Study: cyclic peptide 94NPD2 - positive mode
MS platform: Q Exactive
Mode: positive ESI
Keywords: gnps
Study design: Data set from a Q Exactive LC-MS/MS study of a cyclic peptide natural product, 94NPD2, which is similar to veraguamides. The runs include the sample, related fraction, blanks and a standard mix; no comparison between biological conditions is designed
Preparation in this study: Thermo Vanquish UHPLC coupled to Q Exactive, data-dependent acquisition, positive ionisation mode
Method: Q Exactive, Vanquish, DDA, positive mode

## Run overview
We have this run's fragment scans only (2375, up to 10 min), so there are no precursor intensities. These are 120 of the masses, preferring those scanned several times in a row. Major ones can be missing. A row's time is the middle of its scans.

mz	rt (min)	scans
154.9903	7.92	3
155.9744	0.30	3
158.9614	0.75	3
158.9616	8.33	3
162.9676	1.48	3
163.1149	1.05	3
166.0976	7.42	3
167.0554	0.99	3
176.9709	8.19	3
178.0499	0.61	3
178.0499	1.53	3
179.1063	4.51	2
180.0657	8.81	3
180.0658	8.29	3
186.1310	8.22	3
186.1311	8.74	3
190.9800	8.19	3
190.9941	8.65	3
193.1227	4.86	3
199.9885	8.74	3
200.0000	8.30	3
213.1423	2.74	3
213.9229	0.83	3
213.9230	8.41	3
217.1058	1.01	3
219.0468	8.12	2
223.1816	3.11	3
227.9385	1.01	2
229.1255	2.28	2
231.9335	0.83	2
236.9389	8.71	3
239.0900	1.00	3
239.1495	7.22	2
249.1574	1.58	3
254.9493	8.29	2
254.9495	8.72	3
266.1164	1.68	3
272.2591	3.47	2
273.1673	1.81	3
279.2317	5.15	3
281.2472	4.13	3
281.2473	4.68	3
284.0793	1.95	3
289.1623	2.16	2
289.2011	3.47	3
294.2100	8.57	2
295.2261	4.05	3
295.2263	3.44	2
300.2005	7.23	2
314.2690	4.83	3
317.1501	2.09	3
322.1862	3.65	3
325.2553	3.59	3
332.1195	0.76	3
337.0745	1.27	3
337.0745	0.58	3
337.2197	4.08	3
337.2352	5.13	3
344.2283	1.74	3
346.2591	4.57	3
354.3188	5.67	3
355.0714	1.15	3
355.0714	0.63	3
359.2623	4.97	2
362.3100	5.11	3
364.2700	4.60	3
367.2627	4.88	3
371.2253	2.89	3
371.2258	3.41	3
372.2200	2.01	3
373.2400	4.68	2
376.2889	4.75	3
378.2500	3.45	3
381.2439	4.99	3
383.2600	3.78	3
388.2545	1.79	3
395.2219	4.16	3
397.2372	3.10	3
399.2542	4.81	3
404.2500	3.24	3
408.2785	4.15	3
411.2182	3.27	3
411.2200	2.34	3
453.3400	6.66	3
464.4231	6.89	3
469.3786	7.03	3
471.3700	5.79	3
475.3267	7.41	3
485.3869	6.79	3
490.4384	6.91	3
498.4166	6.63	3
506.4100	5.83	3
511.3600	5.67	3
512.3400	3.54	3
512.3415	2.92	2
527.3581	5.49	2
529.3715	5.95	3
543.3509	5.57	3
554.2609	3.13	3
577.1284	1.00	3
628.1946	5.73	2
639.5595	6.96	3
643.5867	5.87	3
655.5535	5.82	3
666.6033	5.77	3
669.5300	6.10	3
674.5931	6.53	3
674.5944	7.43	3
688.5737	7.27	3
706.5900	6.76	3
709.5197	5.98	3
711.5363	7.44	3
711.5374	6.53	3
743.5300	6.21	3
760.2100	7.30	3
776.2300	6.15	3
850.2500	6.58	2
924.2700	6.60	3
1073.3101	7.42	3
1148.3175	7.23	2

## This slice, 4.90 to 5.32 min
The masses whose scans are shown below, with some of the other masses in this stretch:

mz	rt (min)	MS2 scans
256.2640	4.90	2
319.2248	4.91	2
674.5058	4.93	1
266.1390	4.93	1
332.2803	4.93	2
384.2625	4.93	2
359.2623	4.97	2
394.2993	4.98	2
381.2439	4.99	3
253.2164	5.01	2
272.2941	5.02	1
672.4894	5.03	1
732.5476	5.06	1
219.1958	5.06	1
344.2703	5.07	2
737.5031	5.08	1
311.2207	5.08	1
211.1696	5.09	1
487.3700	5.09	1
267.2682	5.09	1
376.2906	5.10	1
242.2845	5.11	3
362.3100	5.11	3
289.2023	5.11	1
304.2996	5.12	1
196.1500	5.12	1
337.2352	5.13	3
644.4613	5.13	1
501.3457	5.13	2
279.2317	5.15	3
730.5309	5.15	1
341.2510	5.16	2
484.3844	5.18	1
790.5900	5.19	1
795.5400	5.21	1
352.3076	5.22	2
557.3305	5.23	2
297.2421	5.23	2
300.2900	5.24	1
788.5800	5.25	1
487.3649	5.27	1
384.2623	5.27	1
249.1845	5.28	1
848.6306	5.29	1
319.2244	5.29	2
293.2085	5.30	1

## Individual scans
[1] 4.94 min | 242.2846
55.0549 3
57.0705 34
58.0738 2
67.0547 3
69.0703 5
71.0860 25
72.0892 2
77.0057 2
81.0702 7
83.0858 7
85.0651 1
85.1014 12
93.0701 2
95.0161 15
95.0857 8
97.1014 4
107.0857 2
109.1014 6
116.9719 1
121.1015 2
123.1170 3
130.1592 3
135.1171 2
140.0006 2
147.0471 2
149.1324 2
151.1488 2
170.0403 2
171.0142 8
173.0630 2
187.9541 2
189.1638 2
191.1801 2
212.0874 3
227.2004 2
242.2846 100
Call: Composition C16H36N+; not identified further.
Peak formulas, by exact mass: 55.0549: C4H7+; 57.0705: C4H9+ (C12H27N lost); 69.0703: C5H9+; 71.0860: C5H11+ (C11H25N lost); 83.0858: C6H11+; 85.1014: C6H13+ (C10H23N lost); 97.1014: C7H13+; 130.1592: C8H20N+ (C8H16 lost); 242.2846: C16H36N+ precursor

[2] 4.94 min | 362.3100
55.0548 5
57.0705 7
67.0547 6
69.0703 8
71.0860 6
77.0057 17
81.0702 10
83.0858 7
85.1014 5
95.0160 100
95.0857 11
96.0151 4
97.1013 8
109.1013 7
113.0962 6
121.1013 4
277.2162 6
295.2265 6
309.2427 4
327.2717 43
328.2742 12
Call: Losses from the precursor: H2O + NH3 to 327.2717. By mass alone: 109.1013 C8H13+, 97.1013 C7H13+, 95.0857 C7H11+, 85.1014 C6H13+, 83.0858 C6H11+, 81.0702 C6H9+, 71.0860 C5H11+, 69.0703 C5H9+, 67.0547 C5H7+, 57.0705 C4H9+. Formula: undetermined. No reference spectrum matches.

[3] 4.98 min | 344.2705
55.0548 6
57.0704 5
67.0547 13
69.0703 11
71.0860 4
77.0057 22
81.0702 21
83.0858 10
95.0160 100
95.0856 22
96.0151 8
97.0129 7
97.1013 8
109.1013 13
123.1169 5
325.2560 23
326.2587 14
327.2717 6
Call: Losses from the precursor: H2O to 326.2587. By mass alone: 123.1169 C9H15+, 109.1013 C8H13+, 97.1013 C7H13+, 95.0856 C7H11+, 83.0858 C6H11+, 81.0702 C6H9+, 69.0703 C5H9+, 67.0547 C5H7+, 55.0548 C4H7+. Formula: undetermined. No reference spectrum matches.

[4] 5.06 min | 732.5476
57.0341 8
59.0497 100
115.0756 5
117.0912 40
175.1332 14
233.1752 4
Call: PPG (12), CC(O)COC(C)COC(C)COC(C)COC(C)COC(C)COC(C)COC(C)COC(C)COC(C)COC(C)COC(C)CO; C36H74O13, [M+NH4]+. No standard was run.
Structure candidates for C36H74O13 [M+NH4]+, most likely first: PPG (12), CC(O)COC(C)COC(C)COC(C)COC(C)COC(C)COC(C)COC(C)COC(C)COC(C)COC(C)COC(C)CO: 0.95; none of these: 0.05
Peak formulas, by exact mass: 57.0341: C3H5O+; 59.0497: C3H7O+; 115.0756: C6H11O2+; 117.0912: C6H13O2+; 175.1332: C9H19O3+; 233.1752: C12H25O4+

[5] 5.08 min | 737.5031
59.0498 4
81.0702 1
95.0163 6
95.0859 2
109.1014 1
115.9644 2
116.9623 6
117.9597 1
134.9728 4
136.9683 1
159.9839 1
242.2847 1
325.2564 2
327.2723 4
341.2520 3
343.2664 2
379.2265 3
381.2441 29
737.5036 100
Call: Elutes with scan 4, and together they fit one molecule, C36H74O13, as [M+NH4]+ there and [M+Na]+ here. [M+Na]+ of C36H74O13, probably PPG (12), CC(O)COC(C)COC(C)COC(C)COC(C)COC(C)COC(C)COC(C)COC(C)COC(C)COC(C)COC(C)CO. Another ion of the same compound would help confirm this.
Peak formulas, by exact mass: 59.0498: C3H7O+; 81.0702: C6H9+; 95.0859: C7H11+; 109.1014: C8H13+; 381.2441: C25H33O3+; 737.5036: C36H74NaO13+ precursor

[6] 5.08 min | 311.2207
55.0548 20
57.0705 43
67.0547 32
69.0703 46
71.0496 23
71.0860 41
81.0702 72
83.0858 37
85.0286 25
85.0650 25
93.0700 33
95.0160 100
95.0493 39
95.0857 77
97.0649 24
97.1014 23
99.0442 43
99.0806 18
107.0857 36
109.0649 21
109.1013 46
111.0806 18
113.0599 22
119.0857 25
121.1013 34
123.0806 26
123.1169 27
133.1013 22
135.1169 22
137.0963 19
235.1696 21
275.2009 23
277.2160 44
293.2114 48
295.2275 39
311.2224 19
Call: Ion formula probably C18H31O4+.
Peak formulas, by exact mass: 55.0548: C4H7+; 57.0705: C4H9+; 67.0547: C5H7+; 69.0703: C5H9+; 71.0496: C4H7O+; 71.0860: C5H11+; 81.0702: C6H9+; 83.0858: C6H11+; 85.0286: C4H5O2+; 85.0650: C5H9O+; 93.0700: C7H9+; 95.0493: C6H7O+; 95.0857: C7H11+; 97.0649: C6H9O+; 97.1014: C7H13+; 99.0442: C5H7O2+; 99.0806: C6H11O+; 107.0857: C8H11+; 109.0649: C7H9O+; 109.1013: C8H13+; 111.0806: C7H11O+; 113.0599: C6H9O2+ (C12H22O2 lost); 119.0857: C9H11+ (C9H20O4 lost); 121.1013: C9H13+ (C9H18O4 lost); 123.0806: C8H11O+ (C10H20O3 lost); 123.1169: C9H15+ (C9H16O4 lost); 133.1013: C10H13+ (C8H18O4 lost); 135.1169: C10H15+ (C8H16O4 lost); 137.0963: C9H13O+ (C9H18O3 lost); 235.1696: C15H23O2+ (C3H8O2 lost); 275.2009: C18H27O2+ (2 H2O lost); 293.2114: C18H29O3+ (H2O lost); 311.2224: C18H31O4+ precursor

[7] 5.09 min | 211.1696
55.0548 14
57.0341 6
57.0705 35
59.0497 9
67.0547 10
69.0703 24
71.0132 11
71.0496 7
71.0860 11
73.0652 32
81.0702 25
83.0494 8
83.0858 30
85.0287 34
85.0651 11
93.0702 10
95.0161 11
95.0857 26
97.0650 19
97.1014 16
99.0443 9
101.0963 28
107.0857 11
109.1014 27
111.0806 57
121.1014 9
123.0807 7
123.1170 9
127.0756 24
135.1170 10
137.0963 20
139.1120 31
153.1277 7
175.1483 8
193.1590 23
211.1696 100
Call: Composition C13H23O2+; not identified further.
Peak formulas, by exact mass: 55.0548: C4H7+ (C9H16O2 lost); 57.0341: C3H5O+ (C10H18O lost); 57.0705: C4H9+ (C9H14O2 lost); 59.0497: C3H7O+ (C10H16O lost); 67.0547: C5H7+ (C8H16O2 lost); 69.0703: C5H9+ (C8H14O2 lost); 71.0132: C3H3O2+ (C10H20 lost); 71.0496: C4H7O+ (C9H16O lost); 71.0860: C5H11+ (C8H12O2 lost); 73.0652: C4H9O+ (C9H14O lost); 81.0702: C6H9+ (C7H14O2 lost); 83.0494: C5H7O+ (C8H16O lost); 83.0858: C6H11+ (C7H12O2 lost); 85.0287: C4H5O2+ (C9H18 lost); 85.0651: C5H9O+ (C8H14O lost); 93.0702: C7H9+ (C6H14O2 lost); 95.0857: C7H11+ (C6H12O2 lost); 97.0650: C6H9O+ (C7H14O lost); 97.1014: C7H13+ (C6H10O2 lost); 99.0443: C5H7O2+ (C8H16 lost); 101.0963: C6H13O+ (C7H10O lost); 107.0857: C8H11+ (C5H12O2 lost); 109.1014: C8H13+ (C5H10O2 lost); 111.0806: C7H11O+ (C6H12O lost); 121.1014: C9H13+ (C4H10O2 lost); 123.0807: C8H11O+ (C5H12O lost); 123.1170: C9H15+ (C4H8O2 lost); 127.0756: C7H11O2+ (C6H12 lost); 135.1170: C10H15+ (C3H8O2 lost); 137.0963: C9H13O+ (C4H10O lost); 139.1120: C9H15O+ (C4H8O lost); 153.1277: C10H17O+ (C3H6O lost); 175.1483: C13H19+ (2 H2O lost); 193.1590: C13H21O+ (H2O lost); 211.1696: C13H23O2+ precursor

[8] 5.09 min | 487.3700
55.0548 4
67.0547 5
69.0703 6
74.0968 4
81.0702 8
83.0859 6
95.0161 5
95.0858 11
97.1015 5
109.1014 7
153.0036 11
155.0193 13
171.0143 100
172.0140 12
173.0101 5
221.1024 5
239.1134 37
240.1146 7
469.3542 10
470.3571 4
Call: By mass alone: 109.1014 C8H13+, 95.0858 C7H11+, 83.0859 C6H11+, 81.0702 C6H9+, 69.0703 C5H9+. Formula: undetermined. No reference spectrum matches.

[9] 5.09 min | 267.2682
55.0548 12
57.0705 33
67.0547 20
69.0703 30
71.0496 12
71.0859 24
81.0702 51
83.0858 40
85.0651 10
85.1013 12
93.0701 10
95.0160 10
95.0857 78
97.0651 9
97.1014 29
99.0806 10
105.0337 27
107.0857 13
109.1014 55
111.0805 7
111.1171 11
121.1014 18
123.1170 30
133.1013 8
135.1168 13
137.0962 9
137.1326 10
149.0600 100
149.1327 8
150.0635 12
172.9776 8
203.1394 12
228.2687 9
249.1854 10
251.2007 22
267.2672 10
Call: Ion formula probably C18H35O+.
Peak formulas, by exact mass: 55.0548: C4H7+; 57.0705: C4H9+; 67.0547: C5H7+; 69.0703: C5H9+ (C13H26O lost); 71.0496: C4H7O+ (C14H28 lost); 71.0859: C5H11+ (C13H24O lost); 81.0702: C6H9+ (C12H26O lost); 83.0858: C6H11+ (C12H24O lost); 85.0651: C5H9O+ (C13H26 lost); 85.1013: C6H13+ (C12H22O lost); 93.0701: C7H9+; 95.0857: C7H11+ (C11H24O lost); 97.0651: C6H9O+ (C12H26 lost); 97.1014: C7H13+ (C11H22O lost); 99.0806: C6H11O+ (C12H24 lost); 107.0857: C8H11+; 109.1014: C8H13+ (C10H22O lost); 111.0805: C7H11O+ (C11H24 lost); 111.1171: C8H15+ (C10H20O lost); 121.1014: C9H13+; 123.1170: C9H15+ (C9H20O lost); 135.1168: C10H15+; 137.1326: C10H17+ (C8H18O lost); 267.2672: C18H35O+ precursor

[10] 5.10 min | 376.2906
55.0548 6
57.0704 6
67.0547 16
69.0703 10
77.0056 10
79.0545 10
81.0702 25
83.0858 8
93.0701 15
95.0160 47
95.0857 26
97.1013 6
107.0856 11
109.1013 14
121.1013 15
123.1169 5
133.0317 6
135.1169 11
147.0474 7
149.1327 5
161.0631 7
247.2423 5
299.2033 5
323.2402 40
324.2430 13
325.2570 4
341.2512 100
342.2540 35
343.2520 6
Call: By mass alone: 135.1169 C10H15+, 123.1169 C9H15+, 121.1013 C9H13+, 109.1013 C8H13+, 107.0856 C8H11+, 97.1013 C7H13+, 95.0857 C7H11+, 93.0701 C7H9+, 83.0858 C6H11+, 81.0702 C6H9+, 79.0545 C6H7+, 69.0703 C5H9+, 67.0547 C5H7+, 57.0704 C4H9+, 55.0548 C4H7+. Formula: undetermined. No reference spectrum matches.

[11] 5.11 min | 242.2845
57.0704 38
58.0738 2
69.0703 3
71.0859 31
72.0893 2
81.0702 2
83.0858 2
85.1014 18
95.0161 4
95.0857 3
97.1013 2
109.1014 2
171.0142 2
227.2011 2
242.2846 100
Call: Composition C16H36N+; not identified further.
Peak formulas, by exact mass: 57.0704: C4H9+ (C12H27N lost); 69.0703: C5H9+; 71.0859: C5H11+ (C11H25N lost); 83.0858: C6H11+; 85.1014: C6H13+ (C10H23N lost); 97.1013: C7H13+; 242.2846: C16H36N+ precursor

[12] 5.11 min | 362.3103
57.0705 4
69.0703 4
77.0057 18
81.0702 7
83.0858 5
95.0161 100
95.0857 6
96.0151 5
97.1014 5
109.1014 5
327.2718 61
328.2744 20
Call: Losses from the precursor: H2O + NH3 to 327.2718. By mass alone: 97.1014 C7H13+, 95.0857 C7H11+, 81.0702 C6H9+. Formula: undetermined. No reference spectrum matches.

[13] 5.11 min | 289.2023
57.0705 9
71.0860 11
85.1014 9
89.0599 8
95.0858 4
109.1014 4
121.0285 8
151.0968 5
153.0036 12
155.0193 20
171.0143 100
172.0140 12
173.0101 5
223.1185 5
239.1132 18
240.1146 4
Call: By mass alone: 89.0599 C4H9O2+, 85.1014 C6H13+, 71.0860 C5H11+, 57.0705 C4H9+. Formula: undetermined. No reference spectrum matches.

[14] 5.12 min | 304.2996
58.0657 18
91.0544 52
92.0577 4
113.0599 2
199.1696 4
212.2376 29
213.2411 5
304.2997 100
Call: Benzododecinium, CCCCCCCCCCCC[N+](C)(C)Cc1ccccc1 or a close isomer (C21H38N, [M]+).
Peak formulas, by exact mass: 58.0657: C3H8N+; 91.0544: C7H7+; 212.2376: C14H30N+ (C7H8 lost); 304.2997: C21H38N+ precursor

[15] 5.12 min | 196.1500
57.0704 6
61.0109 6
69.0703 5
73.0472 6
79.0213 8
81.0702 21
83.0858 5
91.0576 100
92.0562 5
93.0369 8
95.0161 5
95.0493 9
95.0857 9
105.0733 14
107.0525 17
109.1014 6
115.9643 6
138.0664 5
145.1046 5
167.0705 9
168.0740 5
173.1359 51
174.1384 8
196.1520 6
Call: Formula: undetermined. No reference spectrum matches.

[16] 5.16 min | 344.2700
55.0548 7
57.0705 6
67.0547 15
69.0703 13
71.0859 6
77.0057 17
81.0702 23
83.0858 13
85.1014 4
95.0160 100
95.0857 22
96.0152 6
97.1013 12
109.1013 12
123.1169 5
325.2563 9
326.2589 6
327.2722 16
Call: By mass alone: 123.1169 C9H15+, 109.1013 C8H13+, 97.1013 C7H13+, 95.0857 C7H11+, 83.0858 C6H11+, 81.0702 C6H9+, 71.0859 C5H11+, 69.0703 C5H9+, 67.0547 C5H7+, 57.0705 C4H9+, 55.0548 C4H7+. Formula: undetermined. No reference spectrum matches.

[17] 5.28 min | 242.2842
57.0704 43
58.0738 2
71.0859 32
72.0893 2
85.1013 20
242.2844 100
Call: Composition C16H36N+; not identified further.
Peak formulas, by exact mass: 57.0704: C4H9+ (C12H27N lost); 71.0859: C5H11+ (C11H25N lost); 85.1013: C6H13+ (C10H23N lost); 242.2844: C16H36N+ precursor

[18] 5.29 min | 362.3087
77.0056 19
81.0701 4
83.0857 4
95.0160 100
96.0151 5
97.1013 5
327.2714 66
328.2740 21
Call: Losses from the precursor: H2O + NH3 to 327.2714. By mass alone: 97.1013 C7H13+. Formula: undetermined. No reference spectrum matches.

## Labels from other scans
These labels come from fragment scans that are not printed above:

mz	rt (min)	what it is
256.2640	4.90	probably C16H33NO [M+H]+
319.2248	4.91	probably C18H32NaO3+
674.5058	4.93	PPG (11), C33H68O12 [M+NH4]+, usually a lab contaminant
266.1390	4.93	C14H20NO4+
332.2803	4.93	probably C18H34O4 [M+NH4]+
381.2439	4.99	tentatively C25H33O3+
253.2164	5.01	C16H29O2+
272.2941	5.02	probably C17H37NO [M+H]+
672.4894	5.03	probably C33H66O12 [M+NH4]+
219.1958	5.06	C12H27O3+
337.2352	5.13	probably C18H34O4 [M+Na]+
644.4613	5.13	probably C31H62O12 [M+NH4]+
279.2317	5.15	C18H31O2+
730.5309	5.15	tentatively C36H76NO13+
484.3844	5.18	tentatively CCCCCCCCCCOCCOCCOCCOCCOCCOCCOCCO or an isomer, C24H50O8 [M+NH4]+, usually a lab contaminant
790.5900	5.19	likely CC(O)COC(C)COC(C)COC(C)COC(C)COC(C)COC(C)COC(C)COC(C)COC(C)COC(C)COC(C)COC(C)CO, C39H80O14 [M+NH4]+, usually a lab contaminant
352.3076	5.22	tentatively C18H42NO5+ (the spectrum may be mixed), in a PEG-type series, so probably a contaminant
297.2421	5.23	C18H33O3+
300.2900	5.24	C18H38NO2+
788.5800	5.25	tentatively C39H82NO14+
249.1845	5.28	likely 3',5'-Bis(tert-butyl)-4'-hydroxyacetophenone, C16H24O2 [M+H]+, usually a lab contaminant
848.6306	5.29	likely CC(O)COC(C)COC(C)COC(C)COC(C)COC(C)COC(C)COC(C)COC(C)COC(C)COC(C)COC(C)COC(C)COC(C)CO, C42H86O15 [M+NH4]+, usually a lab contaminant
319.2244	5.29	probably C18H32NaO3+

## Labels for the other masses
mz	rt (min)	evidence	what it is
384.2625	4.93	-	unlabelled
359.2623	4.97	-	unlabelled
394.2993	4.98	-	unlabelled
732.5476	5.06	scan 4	PPG (12), C36H74O13 [M+NH4]+, usually a lab contaminant
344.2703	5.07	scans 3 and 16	unlabelled
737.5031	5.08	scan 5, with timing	probably [M+Na]+ of the molecule that gives 732.5476 (PPG (12)), usually a lab contaminant
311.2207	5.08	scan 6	tentatively C18H31O4+
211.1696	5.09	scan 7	C13H23O2+
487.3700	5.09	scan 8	unlabelled
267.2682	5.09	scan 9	tentatively C18H35O+
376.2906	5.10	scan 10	unlabelled
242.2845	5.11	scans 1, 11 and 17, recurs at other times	C16H36N+ (perhaps background, or a peak's tail)
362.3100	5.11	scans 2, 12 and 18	unlabelled
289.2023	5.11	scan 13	unlabelled
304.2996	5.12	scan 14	Benzododecinium or an isomer, C21H38N [M]+, usually a lab contaminant
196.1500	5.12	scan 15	unlabelled
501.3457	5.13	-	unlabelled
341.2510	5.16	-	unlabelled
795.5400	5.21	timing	probably [M+Na]+ of the molecule that gives 790.5900 (C39H80O14), usually a lab contaminant
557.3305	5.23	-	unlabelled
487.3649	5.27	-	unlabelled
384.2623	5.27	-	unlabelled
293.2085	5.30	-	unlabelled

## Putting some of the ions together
- At 5.06 min, 2 masses probably come from one molecule, PPG (12) (C36H74O13), usually a lab contaminant: 732.5476 [M+NH4]+ and 737.5031 [M+Na]+.
- At 5.19 min, 2 masses probably come from one molecule, likely CC(O)COC(C)COC(C)COC(C)COC(C)COC(C)COC(C)COC(C)COC(C)COC(C)COC(C)COC(C)COC(C)CO (C39H80O14), usually a lab contaminant: 790.5900 [M+NH4]+ and 795.5400 [M+Na]+.